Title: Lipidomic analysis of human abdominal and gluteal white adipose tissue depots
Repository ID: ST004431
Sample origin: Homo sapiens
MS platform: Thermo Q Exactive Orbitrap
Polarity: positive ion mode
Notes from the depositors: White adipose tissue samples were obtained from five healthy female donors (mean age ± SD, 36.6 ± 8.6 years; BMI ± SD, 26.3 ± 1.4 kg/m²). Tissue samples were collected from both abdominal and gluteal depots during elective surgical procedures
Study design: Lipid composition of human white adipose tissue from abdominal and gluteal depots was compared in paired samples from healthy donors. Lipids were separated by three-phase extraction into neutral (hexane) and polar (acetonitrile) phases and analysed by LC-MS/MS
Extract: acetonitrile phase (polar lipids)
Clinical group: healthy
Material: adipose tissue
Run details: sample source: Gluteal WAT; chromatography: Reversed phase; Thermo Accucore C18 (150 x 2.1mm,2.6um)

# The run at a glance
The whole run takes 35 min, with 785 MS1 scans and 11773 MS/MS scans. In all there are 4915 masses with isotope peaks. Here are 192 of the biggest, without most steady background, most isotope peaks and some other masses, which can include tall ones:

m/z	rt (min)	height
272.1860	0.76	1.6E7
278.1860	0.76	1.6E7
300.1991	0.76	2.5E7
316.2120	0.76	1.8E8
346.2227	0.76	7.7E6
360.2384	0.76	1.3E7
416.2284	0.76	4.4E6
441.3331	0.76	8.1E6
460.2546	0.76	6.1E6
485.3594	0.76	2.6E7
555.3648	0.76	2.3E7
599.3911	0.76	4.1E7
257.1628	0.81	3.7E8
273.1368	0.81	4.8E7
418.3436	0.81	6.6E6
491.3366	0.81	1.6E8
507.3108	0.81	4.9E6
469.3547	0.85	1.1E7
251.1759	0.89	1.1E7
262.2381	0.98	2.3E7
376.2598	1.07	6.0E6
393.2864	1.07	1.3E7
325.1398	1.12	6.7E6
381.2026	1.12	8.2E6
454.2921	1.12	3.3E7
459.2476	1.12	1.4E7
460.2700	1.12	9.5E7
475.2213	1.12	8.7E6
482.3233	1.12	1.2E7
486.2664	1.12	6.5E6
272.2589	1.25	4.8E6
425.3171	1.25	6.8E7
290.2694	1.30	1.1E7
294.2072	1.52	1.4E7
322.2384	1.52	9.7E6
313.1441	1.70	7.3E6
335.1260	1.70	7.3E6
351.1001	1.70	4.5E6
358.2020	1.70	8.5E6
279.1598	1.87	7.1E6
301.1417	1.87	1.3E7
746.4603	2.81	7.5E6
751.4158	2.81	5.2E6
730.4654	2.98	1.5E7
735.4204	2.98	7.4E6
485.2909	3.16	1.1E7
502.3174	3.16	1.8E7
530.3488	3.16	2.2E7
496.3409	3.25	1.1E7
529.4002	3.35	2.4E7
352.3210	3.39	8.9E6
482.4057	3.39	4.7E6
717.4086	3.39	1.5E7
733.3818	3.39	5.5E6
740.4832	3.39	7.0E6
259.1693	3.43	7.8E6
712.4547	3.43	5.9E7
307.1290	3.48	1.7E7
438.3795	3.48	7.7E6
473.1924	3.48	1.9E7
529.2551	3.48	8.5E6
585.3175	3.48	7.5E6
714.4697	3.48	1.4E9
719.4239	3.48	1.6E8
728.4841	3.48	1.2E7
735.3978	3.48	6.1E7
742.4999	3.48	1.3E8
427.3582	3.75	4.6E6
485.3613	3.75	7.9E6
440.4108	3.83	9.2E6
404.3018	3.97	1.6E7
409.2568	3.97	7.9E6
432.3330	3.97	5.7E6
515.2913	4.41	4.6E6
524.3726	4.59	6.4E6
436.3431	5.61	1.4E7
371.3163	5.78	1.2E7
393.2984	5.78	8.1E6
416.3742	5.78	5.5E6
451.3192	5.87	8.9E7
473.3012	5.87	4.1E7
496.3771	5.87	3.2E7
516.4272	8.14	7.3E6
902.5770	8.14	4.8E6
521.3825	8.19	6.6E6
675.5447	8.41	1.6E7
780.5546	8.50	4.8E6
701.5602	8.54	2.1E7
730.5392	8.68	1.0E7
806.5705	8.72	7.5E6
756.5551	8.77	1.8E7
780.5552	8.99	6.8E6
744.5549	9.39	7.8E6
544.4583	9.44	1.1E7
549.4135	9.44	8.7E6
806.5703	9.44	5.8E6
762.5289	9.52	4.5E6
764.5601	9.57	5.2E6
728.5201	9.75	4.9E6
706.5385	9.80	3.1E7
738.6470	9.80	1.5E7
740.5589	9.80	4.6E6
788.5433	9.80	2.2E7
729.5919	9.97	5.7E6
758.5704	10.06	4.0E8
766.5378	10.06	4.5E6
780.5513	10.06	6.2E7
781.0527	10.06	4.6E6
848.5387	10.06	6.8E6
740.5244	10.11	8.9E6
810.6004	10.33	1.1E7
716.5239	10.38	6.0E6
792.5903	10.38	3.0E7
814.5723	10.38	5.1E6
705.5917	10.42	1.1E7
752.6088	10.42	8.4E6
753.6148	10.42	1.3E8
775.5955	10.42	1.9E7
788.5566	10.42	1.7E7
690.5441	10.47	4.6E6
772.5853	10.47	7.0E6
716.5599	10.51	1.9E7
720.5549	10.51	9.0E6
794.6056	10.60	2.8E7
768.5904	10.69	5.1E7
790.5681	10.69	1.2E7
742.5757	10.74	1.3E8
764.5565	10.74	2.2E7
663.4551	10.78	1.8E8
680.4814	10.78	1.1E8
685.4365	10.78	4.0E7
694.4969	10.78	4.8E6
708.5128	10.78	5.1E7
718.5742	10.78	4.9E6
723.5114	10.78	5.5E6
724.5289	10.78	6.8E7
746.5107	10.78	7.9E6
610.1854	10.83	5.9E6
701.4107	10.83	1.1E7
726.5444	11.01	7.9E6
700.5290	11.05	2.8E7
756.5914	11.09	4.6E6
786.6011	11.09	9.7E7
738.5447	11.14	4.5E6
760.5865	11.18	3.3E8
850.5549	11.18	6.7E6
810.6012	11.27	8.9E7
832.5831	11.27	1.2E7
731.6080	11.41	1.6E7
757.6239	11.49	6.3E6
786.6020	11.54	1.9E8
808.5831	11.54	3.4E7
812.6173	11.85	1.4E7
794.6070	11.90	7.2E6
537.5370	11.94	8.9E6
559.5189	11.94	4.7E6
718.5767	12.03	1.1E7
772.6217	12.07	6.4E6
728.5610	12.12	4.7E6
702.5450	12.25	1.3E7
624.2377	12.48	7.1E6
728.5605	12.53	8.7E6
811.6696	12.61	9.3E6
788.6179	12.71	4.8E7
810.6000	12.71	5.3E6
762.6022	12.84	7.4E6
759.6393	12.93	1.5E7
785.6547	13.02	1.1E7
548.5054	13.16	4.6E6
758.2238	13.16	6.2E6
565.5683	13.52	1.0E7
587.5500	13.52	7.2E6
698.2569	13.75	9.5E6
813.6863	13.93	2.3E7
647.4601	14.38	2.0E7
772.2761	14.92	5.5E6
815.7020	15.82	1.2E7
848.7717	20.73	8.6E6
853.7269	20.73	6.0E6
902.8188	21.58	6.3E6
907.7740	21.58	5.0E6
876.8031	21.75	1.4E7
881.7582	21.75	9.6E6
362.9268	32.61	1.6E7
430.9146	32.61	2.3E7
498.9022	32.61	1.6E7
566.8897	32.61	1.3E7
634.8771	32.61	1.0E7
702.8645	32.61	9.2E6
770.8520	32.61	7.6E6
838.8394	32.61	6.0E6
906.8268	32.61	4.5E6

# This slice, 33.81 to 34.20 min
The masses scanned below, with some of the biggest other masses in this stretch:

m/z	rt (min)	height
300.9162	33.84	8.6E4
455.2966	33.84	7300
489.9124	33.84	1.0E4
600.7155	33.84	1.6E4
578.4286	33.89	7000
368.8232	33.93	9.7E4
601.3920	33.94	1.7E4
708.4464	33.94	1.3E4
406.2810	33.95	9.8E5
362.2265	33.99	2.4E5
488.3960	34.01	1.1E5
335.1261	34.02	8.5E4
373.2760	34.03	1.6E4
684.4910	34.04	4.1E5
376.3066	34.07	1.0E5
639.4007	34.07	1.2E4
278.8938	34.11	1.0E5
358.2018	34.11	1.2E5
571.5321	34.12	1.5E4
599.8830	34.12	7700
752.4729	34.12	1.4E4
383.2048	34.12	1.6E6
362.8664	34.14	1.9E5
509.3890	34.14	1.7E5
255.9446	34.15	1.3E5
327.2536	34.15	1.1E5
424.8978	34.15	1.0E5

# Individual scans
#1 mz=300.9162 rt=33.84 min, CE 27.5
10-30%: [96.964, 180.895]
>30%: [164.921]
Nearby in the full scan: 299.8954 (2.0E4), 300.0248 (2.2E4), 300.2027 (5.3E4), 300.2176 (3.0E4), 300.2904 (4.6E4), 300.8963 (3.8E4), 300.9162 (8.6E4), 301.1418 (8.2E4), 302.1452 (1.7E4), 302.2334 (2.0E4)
Likely inorganic or metal-containing ion. (p = 0.80) The spectrum may be mixed.

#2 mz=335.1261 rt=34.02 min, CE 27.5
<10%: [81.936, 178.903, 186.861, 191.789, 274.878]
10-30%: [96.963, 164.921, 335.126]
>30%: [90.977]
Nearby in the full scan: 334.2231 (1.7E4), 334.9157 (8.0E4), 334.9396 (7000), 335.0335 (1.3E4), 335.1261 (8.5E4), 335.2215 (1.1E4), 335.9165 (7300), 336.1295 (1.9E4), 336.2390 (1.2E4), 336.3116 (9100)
Ion formula C19H20NaO4+; adduct and structure open. This ion alone may not settle the call. Much of the strong signal is not assigned to this ion. The spectrum may be mixed.

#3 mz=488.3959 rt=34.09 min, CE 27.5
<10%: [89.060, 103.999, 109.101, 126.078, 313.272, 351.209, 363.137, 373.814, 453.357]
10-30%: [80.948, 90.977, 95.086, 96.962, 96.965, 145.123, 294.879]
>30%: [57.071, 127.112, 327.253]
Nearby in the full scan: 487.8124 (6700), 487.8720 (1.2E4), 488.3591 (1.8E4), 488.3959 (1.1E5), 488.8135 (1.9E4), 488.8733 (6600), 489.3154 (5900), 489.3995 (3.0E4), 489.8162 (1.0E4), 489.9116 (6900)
Tentative composition C27H54NO6+.
Annotated peaks: 327.253 = C19H35O4+; 145.123 = C8H17O2+; 127.112 = C8H15O+; 109.101 = C8H13+; 95.086 = C7H11+; 57.071 = C4H9+

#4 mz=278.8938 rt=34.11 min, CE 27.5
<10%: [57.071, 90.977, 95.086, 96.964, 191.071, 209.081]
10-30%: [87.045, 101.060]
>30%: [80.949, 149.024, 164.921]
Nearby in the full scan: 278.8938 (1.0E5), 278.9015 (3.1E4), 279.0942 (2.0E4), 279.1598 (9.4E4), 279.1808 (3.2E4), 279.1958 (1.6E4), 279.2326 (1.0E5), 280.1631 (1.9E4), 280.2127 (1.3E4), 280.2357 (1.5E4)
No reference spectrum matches. No confident formula. The spectrum may be mixed.

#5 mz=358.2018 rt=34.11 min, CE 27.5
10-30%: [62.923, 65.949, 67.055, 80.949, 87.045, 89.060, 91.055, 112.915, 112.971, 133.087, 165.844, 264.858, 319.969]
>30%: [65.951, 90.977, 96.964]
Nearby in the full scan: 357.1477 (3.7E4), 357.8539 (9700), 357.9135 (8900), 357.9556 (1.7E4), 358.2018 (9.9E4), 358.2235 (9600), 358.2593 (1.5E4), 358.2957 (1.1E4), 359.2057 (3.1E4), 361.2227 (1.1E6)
Tentative composition C21H28NO4+. This scan alone may not settle the call. Much of the strong signal is not assigned to this ion.

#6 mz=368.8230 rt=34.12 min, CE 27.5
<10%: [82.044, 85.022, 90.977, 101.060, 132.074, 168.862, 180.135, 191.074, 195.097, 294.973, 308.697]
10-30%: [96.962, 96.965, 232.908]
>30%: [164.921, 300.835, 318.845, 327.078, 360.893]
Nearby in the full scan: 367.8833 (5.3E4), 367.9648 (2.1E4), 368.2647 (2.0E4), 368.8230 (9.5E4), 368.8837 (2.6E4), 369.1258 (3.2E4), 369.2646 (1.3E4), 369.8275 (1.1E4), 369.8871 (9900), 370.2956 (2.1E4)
Likely inorganic or metal-containing ion. (p = 0.80)

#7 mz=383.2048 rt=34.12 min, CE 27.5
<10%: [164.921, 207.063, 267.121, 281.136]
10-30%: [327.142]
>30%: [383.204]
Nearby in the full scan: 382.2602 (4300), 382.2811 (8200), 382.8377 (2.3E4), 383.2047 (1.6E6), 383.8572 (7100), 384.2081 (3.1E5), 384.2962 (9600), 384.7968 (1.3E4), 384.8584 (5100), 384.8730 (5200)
[M+Na]+ of C18H32O7, probably Tributyl citrate, CCCCOC(=O)CC(O)(CC(=O)OCCCC)C(=O)OCCCC. (p = 0.88).
Ranked candidates for C18H32O7 [M+Na]+: Tributyl citrate, CCCCOC(=O)CC(O)(CC(=O)OCCCC)C(=O)OCCCC 0.88; tris(2-methylpropyl) 2-hydroxypropane-1,2,3-tricarboxylate, CC(C)COC(=O)CC(O)(CC(=O)OCC(C)C)C(=O)OCC(C)C 0.06; other 0.06
Annotated peaks: 383.204 = C18H32NaO7+ precursor; 327.142 = C14H24NaO7+ (loss of C4H8); 281.136 = C13H22NaO5+; 267.121 = C12H20NaO5+; 207.063 = C9H12NaO4+

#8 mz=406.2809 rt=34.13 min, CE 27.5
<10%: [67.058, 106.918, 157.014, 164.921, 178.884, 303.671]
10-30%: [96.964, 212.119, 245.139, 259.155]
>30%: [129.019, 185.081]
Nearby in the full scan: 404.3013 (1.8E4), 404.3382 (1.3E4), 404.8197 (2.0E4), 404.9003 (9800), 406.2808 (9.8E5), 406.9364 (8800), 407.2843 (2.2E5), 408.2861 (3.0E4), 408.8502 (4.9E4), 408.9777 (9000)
Tentatively CCCCCCOC(=O)C(O)(CC(=O)OCCCC)CC(=O)OCCCC or a related isomer (C20H36O7, [M+NH4]+). (p = 0.52).
Ranked candidates for C20H36O7 [M+NH4]+: CCCCCCOC(=O)C(O)(CC(=O)OCCCC)CC(=O)OCCCC 0.24; CCCCCCOC(=O)CC(O)(CC(=O)OCCCC)C(=O)OCCCC (in silico) 0.07; other 0.69
Annotated peaks: 259.155 = C13H23O5+; 245.139 = C12H21O5+; 185.081 = C9H13O4+; 157.014 = C6H5O5+; 129.019 = C5H5O4+

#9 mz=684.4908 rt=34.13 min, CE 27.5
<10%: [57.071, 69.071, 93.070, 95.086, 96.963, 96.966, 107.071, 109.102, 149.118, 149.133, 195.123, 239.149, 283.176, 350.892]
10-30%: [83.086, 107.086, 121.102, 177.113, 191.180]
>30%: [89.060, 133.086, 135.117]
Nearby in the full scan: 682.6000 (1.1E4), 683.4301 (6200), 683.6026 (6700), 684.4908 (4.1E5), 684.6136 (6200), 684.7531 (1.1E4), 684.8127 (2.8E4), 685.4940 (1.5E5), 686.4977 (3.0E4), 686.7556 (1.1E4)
Tentative composition C34H70NO12+. (p = 0.70).
Ranked candidates for C34H66O12 [M+NH4]+: CC(C)CC(C)(C#CC(C)(CC(C)C)OCCOCCOCCOCCOCCO)OCCOCCOCCOCCOCCO 0.21; other 0.79
Annotated peaks: 283.176 = C12H27O7+; 239.149 = C10H23O6+; 195.123 = C8H19O5+; 191.180 = C14H23+; 177.113 = C8H17O4+; 149.133 = C11H17+; 149.118 = C7H17O3+; 135.117 = C10H15+; 133.086 = C6H13O3+; 121.102 = C9H13+; 109.102 = C8H13+; 107.086 = C8H11+; 107.071 = C4H11O3+; 95.086 = C7H11+; 93.070 = C7H9+; 89.060 = C4H9O2+; 83.086 = C6H11+; 69.071 = C5H9+; 57.071 = C4H9+

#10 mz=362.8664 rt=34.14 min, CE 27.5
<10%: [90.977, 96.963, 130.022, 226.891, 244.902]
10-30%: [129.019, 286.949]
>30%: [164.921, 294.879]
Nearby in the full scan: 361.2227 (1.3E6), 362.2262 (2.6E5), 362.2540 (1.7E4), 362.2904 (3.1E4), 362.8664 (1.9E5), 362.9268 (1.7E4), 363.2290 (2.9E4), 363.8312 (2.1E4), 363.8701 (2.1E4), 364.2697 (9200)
Likely inorganic or metal-containing ion. (p = 0.80)

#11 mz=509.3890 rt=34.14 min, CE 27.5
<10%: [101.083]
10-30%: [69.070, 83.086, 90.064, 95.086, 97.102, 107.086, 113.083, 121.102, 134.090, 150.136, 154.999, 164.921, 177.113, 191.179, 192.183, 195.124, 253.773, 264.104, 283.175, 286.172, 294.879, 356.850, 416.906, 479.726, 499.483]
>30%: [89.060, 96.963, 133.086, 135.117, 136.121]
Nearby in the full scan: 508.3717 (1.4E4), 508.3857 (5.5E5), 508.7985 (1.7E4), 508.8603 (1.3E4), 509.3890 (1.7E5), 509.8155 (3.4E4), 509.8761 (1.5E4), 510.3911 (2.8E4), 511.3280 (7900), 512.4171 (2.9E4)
Ion C26H54NO8+, likely [M+NH4]+ of C26H50O8; structure open. What was isolated is the M+1 isotope of that ion. (p = 0.72)

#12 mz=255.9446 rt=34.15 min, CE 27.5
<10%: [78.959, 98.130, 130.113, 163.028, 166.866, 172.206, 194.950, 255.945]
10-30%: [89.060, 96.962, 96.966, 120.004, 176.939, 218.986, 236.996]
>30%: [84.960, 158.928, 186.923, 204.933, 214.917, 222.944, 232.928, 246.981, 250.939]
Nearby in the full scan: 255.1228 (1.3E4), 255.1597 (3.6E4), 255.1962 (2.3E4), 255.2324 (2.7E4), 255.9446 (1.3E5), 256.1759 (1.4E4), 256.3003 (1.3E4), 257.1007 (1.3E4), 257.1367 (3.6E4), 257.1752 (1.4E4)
Likely inorganic or metal-containing ion. (p = 0.80)

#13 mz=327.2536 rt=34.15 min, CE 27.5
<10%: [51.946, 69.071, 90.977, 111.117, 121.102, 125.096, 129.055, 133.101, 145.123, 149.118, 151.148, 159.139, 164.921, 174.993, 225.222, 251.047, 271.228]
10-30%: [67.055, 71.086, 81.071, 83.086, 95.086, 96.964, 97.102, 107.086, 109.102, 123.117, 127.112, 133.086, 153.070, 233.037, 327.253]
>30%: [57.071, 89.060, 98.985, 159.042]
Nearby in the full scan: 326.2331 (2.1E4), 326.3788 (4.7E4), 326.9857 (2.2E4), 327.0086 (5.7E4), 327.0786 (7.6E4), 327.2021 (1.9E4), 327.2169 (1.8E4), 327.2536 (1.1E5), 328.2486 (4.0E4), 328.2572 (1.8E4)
Tentative composition C19H35O4+. Possibly formed in the source. (p = 0.72) The spectrum may be mixed.
Annotated peaks: 327.253 = C19H35O4+ precursor; 271.228 = C16H31O3+ (loss of C3H4O); 225.222 = C15H29O+; 159.139 = C9H19O2+; 151.148 = C11H19+; 149.118 = C7H17O3+; 145.123 = C8H17O2+; 133.101 = C10H13+; 129.055 = C6H9O3+; 127.112 = C8H15O+; 125.096 = C8H13O+; 123.117 = C9H15+; 121.102 = C9H13+; 111.117 = C8H15+; 109.102 = C8H13+; 107.086 = C8H11+; 97.102 = C7H13+; 95.086 = C7H11+; 83.086 = C6H11+; 81.071 = C6H9+; 71.086 = C5H11+; 69.071 = C5H9+; 67.055 = C5H7+; 57.071 = C4H9+

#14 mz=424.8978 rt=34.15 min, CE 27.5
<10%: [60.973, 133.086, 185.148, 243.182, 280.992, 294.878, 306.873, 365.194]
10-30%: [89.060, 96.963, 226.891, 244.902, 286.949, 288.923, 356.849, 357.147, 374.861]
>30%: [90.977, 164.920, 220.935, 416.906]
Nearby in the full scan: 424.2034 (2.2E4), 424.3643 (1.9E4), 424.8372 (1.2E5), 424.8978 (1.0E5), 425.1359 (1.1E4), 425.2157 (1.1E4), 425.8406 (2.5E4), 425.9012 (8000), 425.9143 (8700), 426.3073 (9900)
Likely inorganic or metal-containing ion. (p = 0.80) The spectrum may be mixed.

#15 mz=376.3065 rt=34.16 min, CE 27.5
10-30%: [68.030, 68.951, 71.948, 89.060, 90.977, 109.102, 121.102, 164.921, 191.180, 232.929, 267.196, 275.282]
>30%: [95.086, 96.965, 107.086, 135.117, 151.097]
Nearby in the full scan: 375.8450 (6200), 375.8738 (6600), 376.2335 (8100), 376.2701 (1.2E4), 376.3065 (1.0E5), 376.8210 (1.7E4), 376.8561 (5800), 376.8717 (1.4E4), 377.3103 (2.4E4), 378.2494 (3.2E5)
Ion C20H42NO5+, likely [M+NH4]+ of C20H38O5; structure open. (p = 0.75).
Annotated peaks: 191.180 = C14H23+; 151.097 = C6H15O4+; 135.117 = C10H15+; 121.102 = C9H13+; 109.102 = C8H13+; 107.086 = C8H11+; 95.086 = C7H11+

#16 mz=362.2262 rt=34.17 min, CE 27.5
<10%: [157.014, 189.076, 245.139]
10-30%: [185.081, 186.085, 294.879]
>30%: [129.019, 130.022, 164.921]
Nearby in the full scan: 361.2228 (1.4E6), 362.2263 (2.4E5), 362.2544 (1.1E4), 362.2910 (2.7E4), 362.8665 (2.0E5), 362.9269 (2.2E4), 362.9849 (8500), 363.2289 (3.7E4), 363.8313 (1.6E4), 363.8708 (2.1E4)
[M+H]+ of C18H32O7, probably Tributyl citrate, CCCCOC(=O)CC(O)(CC(=O)OCCCC)C(=O)OCCCC. What was isolated is the M+1 isotope of that ion. (p = 0.77)

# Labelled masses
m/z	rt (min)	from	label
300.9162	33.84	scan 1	probably an inorganic or metal-containing ion
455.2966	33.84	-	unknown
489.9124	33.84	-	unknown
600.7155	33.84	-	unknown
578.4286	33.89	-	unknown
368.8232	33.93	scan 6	probably an inorganic or metal-containing ion
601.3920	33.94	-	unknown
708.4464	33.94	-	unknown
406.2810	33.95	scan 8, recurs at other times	tentatively CCCCCCOC(=O)C(O)(CC(=O)OCCCC)CC(=O)OCCCC or an isomer, C20H36O7 [M+NH4]+, usually a lab contaminant (perhaps background, or a peak's tail)
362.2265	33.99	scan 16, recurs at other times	perhaps an isotope peak of C18H33O7+ (perhaps background, or a peak's tail)
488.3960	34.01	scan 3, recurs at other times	tentatively C27H54NO6+ (perhaps background, or a peak's tail)
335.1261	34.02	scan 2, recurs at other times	probably C19H20NaO4+ (the spectrum may be mixed) (perhaps background, or a peak's tail)
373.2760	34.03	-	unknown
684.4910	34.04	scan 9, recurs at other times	tentatively C34H70NO12+ (perhaps background, or a peak's tail)
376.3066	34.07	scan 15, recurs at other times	probably C20H38O5 [M+NH4]+ (perhaps background, or a peak's tail)
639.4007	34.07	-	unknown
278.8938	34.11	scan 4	unknown
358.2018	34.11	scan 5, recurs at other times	tentatively C21H28NO4+ (the spectrum may be mixed) (perhaps background, or a peak's tail)
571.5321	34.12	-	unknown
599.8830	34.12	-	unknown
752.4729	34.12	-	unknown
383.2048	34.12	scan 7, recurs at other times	likely Tributyl citrate, C18H32O7 [M+Na]+, usually a lab contaminant (perhaps background, or a peak's tail)
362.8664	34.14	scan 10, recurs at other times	probably an inorganic or metal-containing ion (perhaps background, or a peak's tail)
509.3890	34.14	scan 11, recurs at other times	perhaps an isotope peak of C26H54NO8+ (perhaps background, or a peak's tail)
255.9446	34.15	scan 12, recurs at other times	probably an inorganic or metal-containing ion (perhaps background, or a peak's tail)
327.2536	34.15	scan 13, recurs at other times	tentatively C19H35O4+ (the spectrum may be mixed) (perhaps background, or a peak's tail)
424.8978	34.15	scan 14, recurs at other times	probably an inorganic or metal-containing ion (perhaps background, or a peak's tail)